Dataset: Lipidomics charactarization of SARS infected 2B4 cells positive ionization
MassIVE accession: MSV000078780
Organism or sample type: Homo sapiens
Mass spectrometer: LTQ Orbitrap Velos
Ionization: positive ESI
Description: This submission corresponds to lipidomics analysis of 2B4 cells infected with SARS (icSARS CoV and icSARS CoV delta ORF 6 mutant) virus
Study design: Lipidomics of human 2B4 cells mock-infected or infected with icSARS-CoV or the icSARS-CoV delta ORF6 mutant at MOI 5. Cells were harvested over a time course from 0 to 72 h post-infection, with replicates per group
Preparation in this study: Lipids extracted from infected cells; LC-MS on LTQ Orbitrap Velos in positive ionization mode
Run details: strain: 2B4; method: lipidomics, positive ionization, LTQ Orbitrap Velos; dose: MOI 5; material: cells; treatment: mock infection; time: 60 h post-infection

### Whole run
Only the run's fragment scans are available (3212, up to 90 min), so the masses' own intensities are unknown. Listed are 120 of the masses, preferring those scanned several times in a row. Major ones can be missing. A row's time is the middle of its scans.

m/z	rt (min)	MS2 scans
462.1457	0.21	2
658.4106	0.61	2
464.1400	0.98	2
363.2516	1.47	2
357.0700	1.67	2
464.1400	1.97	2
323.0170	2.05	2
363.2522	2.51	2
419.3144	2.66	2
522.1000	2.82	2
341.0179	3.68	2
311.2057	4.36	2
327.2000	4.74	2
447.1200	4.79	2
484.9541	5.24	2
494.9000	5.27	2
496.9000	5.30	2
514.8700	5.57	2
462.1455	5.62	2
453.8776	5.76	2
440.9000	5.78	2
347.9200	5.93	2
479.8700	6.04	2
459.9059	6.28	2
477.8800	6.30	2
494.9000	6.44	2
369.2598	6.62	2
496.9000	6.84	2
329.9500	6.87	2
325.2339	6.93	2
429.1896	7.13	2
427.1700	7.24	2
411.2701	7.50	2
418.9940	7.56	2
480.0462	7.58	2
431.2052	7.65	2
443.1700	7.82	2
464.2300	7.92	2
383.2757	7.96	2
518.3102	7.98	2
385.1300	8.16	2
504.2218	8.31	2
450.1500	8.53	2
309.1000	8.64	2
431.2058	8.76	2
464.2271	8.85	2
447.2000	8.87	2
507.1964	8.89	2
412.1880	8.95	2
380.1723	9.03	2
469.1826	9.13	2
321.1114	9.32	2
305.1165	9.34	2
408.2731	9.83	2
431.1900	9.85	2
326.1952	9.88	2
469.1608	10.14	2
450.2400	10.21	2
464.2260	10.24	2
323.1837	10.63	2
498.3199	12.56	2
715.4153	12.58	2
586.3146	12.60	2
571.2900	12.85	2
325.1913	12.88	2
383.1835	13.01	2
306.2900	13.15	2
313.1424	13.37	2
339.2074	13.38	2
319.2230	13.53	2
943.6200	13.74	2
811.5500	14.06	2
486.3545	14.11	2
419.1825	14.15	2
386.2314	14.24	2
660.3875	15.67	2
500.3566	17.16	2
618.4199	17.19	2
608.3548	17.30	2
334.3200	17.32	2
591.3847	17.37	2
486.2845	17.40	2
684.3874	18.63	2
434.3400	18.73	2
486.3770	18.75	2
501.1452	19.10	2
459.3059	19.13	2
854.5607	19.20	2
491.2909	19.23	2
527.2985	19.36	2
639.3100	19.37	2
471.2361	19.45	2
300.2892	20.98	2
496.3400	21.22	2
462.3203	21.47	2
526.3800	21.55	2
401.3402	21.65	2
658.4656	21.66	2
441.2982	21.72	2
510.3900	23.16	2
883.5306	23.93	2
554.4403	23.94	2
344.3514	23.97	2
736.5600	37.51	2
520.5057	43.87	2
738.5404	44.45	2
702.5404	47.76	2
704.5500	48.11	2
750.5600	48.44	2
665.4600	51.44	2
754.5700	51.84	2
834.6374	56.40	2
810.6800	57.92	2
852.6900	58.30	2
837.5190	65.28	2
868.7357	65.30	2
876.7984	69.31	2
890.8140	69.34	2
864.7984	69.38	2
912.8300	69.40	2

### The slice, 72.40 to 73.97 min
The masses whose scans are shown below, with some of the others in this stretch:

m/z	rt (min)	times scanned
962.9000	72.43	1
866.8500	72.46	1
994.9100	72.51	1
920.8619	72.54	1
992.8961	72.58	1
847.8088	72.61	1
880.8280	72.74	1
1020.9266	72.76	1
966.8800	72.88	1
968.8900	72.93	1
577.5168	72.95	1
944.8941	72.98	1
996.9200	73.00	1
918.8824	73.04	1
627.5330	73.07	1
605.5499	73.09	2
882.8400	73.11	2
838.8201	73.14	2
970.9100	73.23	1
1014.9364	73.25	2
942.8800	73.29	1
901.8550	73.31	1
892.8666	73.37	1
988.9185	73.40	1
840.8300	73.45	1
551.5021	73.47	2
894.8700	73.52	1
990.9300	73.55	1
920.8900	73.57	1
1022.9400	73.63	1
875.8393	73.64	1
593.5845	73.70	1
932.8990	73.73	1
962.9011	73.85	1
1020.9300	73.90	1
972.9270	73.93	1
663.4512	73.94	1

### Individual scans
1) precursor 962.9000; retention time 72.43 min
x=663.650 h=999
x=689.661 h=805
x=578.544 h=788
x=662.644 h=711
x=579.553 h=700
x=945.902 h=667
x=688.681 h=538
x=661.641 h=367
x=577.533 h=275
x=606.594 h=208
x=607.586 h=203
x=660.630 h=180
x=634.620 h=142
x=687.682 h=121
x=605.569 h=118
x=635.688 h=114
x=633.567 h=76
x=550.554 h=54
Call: Best ion formula, uncertain: C61H118NO6+. What was isolated is the M+2 isotope of that ion.

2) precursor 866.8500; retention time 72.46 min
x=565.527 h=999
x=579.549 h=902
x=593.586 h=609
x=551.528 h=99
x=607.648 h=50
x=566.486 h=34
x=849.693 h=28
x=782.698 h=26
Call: Best ion formula, uncertain: C55H112NO5+. Some main peaks are unassigned, so the spectrum may be mixed.

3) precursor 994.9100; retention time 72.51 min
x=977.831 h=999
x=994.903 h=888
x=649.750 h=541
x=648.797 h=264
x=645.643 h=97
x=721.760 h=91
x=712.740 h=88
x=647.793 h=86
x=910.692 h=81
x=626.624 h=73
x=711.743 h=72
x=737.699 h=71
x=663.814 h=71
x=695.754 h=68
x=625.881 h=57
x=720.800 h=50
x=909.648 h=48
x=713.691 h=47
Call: Best ion formula, uncertain: C65H120NO5+. This ion alone may not settle the call.

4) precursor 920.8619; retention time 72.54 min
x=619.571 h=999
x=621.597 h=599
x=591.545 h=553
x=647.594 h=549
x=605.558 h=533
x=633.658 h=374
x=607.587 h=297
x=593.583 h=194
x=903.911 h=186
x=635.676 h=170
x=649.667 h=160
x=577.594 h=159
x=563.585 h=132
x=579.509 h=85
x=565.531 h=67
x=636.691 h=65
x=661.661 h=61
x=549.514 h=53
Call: Composition C58H114NO6+; not identified further. Class: Glycerolipids.
Assigned peaks: 647.594 C42H79O4+; 635.676 C43H87O2+; 633.658 C43H85O2+; 619.571 C40H75O4+; 593.583 C39H77O3+; 577.594 C39H77O2+

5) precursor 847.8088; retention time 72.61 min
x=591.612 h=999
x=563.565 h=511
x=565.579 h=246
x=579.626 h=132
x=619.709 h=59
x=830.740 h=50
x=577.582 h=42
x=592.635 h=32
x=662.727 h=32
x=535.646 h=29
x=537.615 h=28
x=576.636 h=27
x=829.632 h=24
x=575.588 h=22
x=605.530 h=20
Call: Best ion formula, uncertain: C55H107O5+.
Assigned peaks: 619.709 C44H91+; 591.612 C40H79O2+

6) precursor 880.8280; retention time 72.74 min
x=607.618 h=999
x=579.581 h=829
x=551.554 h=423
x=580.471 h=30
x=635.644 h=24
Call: Best ion formula, uncertain: C55H110NO6+.

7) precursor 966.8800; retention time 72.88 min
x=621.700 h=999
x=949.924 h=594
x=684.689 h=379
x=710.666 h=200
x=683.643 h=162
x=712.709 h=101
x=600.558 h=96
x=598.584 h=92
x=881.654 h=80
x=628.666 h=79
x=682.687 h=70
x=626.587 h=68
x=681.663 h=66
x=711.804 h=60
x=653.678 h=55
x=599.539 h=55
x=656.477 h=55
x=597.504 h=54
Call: Best ion formula, uncertain: C61H117NNaO5+. This ion alone may not settle the call.

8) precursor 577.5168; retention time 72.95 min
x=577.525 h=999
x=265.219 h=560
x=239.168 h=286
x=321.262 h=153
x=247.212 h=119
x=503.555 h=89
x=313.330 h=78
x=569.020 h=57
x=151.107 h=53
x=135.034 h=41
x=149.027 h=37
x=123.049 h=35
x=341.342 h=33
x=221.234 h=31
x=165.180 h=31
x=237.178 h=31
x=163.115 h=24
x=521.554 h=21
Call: Best ion formula, uncertain: C37H69O4+. This scan alone may not settle the call. Some main peaks are unassigned, so the spectrum may be mixed.

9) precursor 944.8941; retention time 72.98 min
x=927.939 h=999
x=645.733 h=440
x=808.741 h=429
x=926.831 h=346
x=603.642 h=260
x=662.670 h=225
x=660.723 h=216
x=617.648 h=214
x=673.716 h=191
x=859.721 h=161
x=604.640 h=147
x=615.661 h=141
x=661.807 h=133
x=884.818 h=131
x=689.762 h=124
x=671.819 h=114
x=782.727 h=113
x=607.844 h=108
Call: Best ion formula, uncertain: C61H118NO5+. This scan alone may not settle the call.

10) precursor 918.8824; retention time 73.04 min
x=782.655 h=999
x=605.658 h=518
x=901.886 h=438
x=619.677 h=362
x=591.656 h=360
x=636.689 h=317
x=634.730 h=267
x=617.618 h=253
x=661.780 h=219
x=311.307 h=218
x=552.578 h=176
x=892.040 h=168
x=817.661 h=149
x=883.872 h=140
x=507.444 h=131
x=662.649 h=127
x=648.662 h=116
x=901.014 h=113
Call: Best ion formula, uncertain: C59H116NO5+.

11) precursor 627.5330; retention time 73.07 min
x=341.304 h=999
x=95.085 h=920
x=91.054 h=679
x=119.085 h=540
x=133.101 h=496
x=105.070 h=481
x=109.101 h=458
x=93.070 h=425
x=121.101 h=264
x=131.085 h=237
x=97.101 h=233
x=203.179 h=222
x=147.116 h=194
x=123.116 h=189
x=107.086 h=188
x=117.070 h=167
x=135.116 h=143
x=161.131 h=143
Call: Ion C41H71O4+, likely [M+H-H2O]+ of C41H72O5; structure open. Class: Glycerolipids.
Assigned peaks: 341.304 C21H41O3+; 203.179 C15H23+; 161.131 C12H17+; 147.116 C11H15+; 135.116 C10H15+; 133.101 C10H13+; 131.085 C10H11+; 123.116 C9H15+; 121.101 C9H13+; 119.085 C9H11+; 117.070 C9H9+; 109.101 C8H13+; 107.086 C8H11+; 105.070 C8H9+; 97.101 C7H13+; 95.085 C7H11+; 93.070 C7H9+; 91.054 C7H7+

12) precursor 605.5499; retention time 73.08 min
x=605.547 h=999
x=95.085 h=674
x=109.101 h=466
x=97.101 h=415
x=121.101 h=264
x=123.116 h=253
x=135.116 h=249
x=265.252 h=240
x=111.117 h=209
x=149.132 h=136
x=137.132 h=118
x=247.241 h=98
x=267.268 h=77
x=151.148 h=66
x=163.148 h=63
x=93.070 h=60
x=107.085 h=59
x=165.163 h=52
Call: Ion C39H73O4+, likely [M+H-H2O]+ of C39H74O5; structure open. Class: Glycerolipids.
Assigned peaks: 605.547 C39H73O4+ (precursor); 267.268 C18H35O+; 265.252 C18H33O+; 247.241 C18H31+; 165.163 C12H21+; 163.148 C12H19+; 151.148 C11H19+; 149.132 C11H17+; 137.132 C10H17+; 135.116 C10H15+; 123.116 C9H15+; 121.101 C9H13+; 111.117 C8H15+; 109.101 C8H13+; 107.085 C8H11+; 97.101 C7H13+; 95.085 C7H11+; 93.070 C7H9+

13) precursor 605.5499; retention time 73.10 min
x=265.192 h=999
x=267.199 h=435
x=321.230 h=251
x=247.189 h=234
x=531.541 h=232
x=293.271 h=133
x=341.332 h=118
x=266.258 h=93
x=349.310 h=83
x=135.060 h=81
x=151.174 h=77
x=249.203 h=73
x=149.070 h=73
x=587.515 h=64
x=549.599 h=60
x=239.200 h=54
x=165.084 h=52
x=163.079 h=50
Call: Ion C39H73O4+, likely [M+H-H2O]+ of C39H74O5; structure open. Class: Glycerolipids. This scan alone may not settle the call.
Assigned peaks: 349.310 C23H41O2+; 265.192 C20H25+; 249.203 C13H29O4+; 247.189 C13H27O4+; 239.200 C15H27O2+

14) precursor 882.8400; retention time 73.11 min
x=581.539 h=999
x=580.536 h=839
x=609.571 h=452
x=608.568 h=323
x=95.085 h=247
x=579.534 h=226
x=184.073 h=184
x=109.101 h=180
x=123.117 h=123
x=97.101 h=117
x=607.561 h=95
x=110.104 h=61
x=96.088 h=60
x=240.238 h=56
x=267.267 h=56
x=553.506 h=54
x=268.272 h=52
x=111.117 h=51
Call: Level 4: C55H112NO6+.
Assigned peaks: 267.267 C18H35O+; 123.117 C9H15+; 111.117 C8H15+; 109.101 C8H13+; 97.101 C7H13+; 95.085 C7H11+

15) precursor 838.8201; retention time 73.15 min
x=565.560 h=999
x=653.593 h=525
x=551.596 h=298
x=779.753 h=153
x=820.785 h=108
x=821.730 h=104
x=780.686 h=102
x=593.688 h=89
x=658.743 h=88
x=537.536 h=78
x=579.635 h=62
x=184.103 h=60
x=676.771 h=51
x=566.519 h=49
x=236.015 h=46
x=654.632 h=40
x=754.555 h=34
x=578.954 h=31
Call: Composition C53H108NO5+; not identified further. This scan alone may not settle the call.
Assigned peaks: 779.753 C50H99O5+ loss of C3H9N; 676.771 C47H98N+; 654.632 C41H84NO4+; 565.560 C37H73O3+

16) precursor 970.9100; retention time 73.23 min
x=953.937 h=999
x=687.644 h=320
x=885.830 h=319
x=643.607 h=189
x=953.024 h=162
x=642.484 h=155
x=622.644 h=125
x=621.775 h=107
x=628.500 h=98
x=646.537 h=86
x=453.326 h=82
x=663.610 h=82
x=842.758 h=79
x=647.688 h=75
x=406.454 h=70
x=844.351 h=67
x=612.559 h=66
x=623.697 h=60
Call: Best ion formula, uncertain: C63H120NO5+.

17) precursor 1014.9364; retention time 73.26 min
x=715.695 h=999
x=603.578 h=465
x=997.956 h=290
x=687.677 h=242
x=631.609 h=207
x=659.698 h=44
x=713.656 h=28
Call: Best ion formula, uncertain: C65H124NO6+. This scan alone may not settle the call.

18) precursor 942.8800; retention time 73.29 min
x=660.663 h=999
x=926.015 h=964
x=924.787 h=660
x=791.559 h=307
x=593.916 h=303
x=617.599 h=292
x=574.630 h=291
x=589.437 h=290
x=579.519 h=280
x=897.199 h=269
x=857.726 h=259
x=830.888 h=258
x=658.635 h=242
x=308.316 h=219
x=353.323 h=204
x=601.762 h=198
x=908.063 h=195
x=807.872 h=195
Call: Best ion formula, uncertain: C61H116NO5+. This ion alone may not settle the call.

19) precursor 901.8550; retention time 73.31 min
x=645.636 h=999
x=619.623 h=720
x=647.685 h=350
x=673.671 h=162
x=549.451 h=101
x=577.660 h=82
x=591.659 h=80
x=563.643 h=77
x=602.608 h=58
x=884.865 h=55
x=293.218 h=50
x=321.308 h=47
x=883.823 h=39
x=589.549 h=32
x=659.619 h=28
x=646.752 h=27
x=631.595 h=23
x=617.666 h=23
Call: Best ion formula, uncertain: C59H113O5+. This scan alone may not settle the call.

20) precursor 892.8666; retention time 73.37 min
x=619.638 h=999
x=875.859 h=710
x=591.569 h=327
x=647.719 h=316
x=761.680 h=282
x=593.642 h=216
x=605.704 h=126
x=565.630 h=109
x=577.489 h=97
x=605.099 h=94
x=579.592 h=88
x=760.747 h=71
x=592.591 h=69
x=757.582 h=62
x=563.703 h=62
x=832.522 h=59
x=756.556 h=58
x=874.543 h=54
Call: Best ion formula, uncertain: C57H114NO5+. This scan alone may not settle the call.
Assigned peaks: 760.747 C50H98NO3+; 619.638 C42H83O2+; 591.569 C39H75O3+; 565.630 C39H81O+

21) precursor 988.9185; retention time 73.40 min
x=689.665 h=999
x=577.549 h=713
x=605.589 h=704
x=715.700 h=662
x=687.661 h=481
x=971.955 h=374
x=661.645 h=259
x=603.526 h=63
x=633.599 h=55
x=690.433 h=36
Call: Best ion formula, uncertain: C63H122NO6+.
Assigned peaks: 715.700 C48H91O3+; 687.661 C46H87O3+; 661.645 C44H85O3+; 605.589 C40H77O3+; 577.549 C38H73O3+

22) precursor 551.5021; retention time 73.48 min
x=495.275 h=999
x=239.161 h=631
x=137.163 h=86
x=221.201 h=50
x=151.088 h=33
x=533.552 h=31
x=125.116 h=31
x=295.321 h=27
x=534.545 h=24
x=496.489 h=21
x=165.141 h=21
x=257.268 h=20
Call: Composition C35H67O4+; not identified further. This scan alone may not settle the call.

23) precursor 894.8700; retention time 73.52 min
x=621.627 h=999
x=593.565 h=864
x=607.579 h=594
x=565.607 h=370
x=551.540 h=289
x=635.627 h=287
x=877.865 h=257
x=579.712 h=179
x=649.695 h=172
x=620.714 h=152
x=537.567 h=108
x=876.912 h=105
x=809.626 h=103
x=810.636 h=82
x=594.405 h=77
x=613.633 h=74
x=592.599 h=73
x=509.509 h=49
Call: Best ion formula, uncertain: C57H114NO5+. What was isolated is the M+2 isotope of that ion.

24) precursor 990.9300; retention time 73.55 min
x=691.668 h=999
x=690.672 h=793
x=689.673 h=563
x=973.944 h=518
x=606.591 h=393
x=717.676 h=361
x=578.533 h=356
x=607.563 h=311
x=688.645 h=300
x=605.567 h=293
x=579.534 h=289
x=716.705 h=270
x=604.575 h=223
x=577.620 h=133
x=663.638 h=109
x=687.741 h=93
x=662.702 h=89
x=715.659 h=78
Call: Best ion formula, uncertain: C63H124NO6+.
Assigned peaks: 717.676 C47H89O4+; 690.672 C45H88NO3+; 689.673 C46H89O3+; 688.645 C41H86NO6+; 687.741 C48H95O+; 607.563 C39H75O4+; 579.534 C37H71O4+

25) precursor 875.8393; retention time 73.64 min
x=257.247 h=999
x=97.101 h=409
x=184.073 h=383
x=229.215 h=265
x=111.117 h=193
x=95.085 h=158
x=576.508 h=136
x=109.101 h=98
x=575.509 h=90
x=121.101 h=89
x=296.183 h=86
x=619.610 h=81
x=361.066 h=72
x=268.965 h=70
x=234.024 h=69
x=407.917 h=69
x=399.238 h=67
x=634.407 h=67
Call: Low-mass fragments fit 111.117 C8H15+, 97.101 C7H13+.

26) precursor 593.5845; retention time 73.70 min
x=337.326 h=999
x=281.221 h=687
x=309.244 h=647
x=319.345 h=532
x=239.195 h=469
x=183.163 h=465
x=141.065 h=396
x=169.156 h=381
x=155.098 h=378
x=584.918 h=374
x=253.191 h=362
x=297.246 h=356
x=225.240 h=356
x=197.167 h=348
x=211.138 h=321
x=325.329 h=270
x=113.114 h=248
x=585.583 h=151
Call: Best ion formula, uncertain: C39H77O3+. This scan alone may not settle the call. Some main peaks are unassigned, so the spectrum may be mixed.

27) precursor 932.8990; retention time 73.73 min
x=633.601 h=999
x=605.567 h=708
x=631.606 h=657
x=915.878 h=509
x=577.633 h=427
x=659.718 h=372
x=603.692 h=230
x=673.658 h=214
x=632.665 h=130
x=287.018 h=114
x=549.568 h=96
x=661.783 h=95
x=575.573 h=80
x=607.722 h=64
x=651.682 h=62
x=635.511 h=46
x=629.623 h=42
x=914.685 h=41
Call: Best ion formula, uncertain: C60H118NO5+. This scan alone may not settle the call.
Chance of each structure for C60H117NO5 [M+H]+: CCCCCCCCC=CCCCCCCCCCCCC(=O)OCCCCCCCCCCCCCCCCCCCCCC(=O)NC(CO)C(O)CCCCCCCCCCCCC, p=3%; CCCCCCCCC=CCCCCCCCCCCCC(=O)OCCCCCCCCCCCCCCCCCCCCCCC(=O)NC(CO)C(O)CCCCCCCCCCCC, p=3%; CCCCCCCCC=CCCCCCCCCCCCC(=O)OCCCCCCCCCCCCCCCCCCCCCCCC(=O)NC(CO)C(O)CCCCCCCCCCC, p=3%; CCCCCCCCCCCCCCCCCCCCC(=O)OCCCCCCC=CCCCCCCCCCC(=O)NC(CO)C(O)CCCCCCCCCCCCCCCCCC, p=3%; CCCCCCCCCCCCCCCCCCCCCC(=O)OCCCCCCCCC=CCCCCCC(=O)NC(CO)C(O)CCCCCCCCCCCCCCCCCCC, p=3%; none of these, p=85%
Assigned peaks: 915.878 C60H115O5+ loss of NH3; 632.665 C43H86NO+; 631.606 C42H79O3+; 629.623 C43H81O2+; 577.633 C40H81O+; 575.573 C39H75O2+

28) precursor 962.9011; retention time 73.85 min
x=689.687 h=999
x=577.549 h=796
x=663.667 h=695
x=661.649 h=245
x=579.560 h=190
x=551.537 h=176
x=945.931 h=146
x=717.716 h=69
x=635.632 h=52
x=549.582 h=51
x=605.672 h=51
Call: Best ion formula, uncertain: C61H120NO6+.
Assigned peaks: 717.716 C48H93O3+; 689.687 C46H89O3+; 663.667 C44H87O3+; 661.649 C44H85O3+; 635.632 C42H83O3+; 577.549 C38H73O3+; 551.537 C36H71O3+

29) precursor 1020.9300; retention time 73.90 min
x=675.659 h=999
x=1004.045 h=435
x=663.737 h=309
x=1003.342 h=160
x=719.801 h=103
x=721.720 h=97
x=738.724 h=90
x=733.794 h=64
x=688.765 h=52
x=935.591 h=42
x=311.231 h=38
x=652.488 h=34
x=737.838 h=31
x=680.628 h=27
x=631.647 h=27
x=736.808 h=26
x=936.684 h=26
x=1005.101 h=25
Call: Best ion formula, uncertain: C67H122NO5+. This ion alone may not settle the call.
Assigned peaks: 721.720 C51H93O+; 719.801 C50H103O+; 688.765 C48H98N+; 675.659 C45H87O3+; 663.737 C46H95O+

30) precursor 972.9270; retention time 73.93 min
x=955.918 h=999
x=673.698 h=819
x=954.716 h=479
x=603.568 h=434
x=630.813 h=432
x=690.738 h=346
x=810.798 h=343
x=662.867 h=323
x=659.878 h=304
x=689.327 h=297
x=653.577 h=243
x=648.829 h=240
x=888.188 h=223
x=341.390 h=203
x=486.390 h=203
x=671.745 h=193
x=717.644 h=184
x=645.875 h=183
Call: Best ion formula, uncertain: C63H122NO5+.

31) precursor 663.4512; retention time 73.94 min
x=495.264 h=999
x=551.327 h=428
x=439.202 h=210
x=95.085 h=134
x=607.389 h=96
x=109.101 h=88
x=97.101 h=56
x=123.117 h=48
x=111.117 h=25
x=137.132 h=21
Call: C42H63O4P, seen as [M+H]+. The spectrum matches Tris(2,4-di-tert-butylphenyl)phosphate, CC(C)(C)c1ccc(OP(=O)(Oc2ccc(C(C)(C)C)cc2C(C)(C)C)Oc2ccc(C(C)(C)C)cc2C(C)(C)C)c(C(C)(C)C)c1 (MSI level 2). Regioisomers cannot be ruled out by MS2.
Assigned peaks: 607.389 C38H56O4P+ loss of C4H8; 551.327 C34H48O4P+; 495.264 C30H40O4P+; 439.202 C26H32O4P+

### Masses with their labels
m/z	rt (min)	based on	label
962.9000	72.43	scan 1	perhaps an isotope peak of C61H118NO6+
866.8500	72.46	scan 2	tentatively C55H112NO5+ (the spectrum may be mixed)
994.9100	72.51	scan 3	tentatively C65H120NO5+
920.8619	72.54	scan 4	C58H114NO6+
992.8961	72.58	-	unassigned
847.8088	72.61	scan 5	tentatively C55H107O5+
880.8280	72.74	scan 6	tentatively C55H110NO6+
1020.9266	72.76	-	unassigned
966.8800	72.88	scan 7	tentatively C61H117NNaO5+
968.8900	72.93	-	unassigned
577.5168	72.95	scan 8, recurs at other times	tentatively C37H69O4+ (the spectrum may be mixed) (perhaps background, or a peak's tail)
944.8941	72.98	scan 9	tentatively C61H118NO5+
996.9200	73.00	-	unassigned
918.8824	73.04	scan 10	tentatively C59H116NO5+
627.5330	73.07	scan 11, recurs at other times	probably C41H72O5 [M+H-H2O]+ (perhaps background, or a peak's tail)
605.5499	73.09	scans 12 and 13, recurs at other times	probably C39H74O5 [M+H-H2O]+ (perhaps background, or a peak's tail)
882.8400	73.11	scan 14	C55H112NO6+
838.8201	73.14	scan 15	probably C53H108NO5+
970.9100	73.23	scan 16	tentatively C63H120NO5+
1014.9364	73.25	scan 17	tentatively C65H124NO6+
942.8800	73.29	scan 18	tentatively C61H116NO5+
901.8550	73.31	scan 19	tentatively C59H113O5+
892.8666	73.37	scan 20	tentatively C57H114NO5+
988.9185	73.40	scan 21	tentatively C63H122NO6+
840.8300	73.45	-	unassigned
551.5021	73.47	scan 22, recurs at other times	probably C35H67O4+ (perhaps background, or a peak's tail)
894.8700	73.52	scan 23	perhaps an isotope peak of C57H114NO5+
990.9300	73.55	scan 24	tentatively C63H124NO6+
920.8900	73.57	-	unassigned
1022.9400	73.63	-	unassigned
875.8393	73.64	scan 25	unassigned
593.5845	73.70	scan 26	tentatively C39H77O3+ (the spectrum may be mixed)
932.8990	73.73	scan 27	tentatively C60H118NO5+
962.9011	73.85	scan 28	tentatively C61H120NO6+
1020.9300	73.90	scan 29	tentatively C67H122NO5+
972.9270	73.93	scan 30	tentatively C63H122NO5+
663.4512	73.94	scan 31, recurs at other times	putatively Tris(2,4-di-tert-butylphenyl)phosphate, C42H63O4P [M+H]+, usually a lab contaminant (perhaps background, or a peak's tail)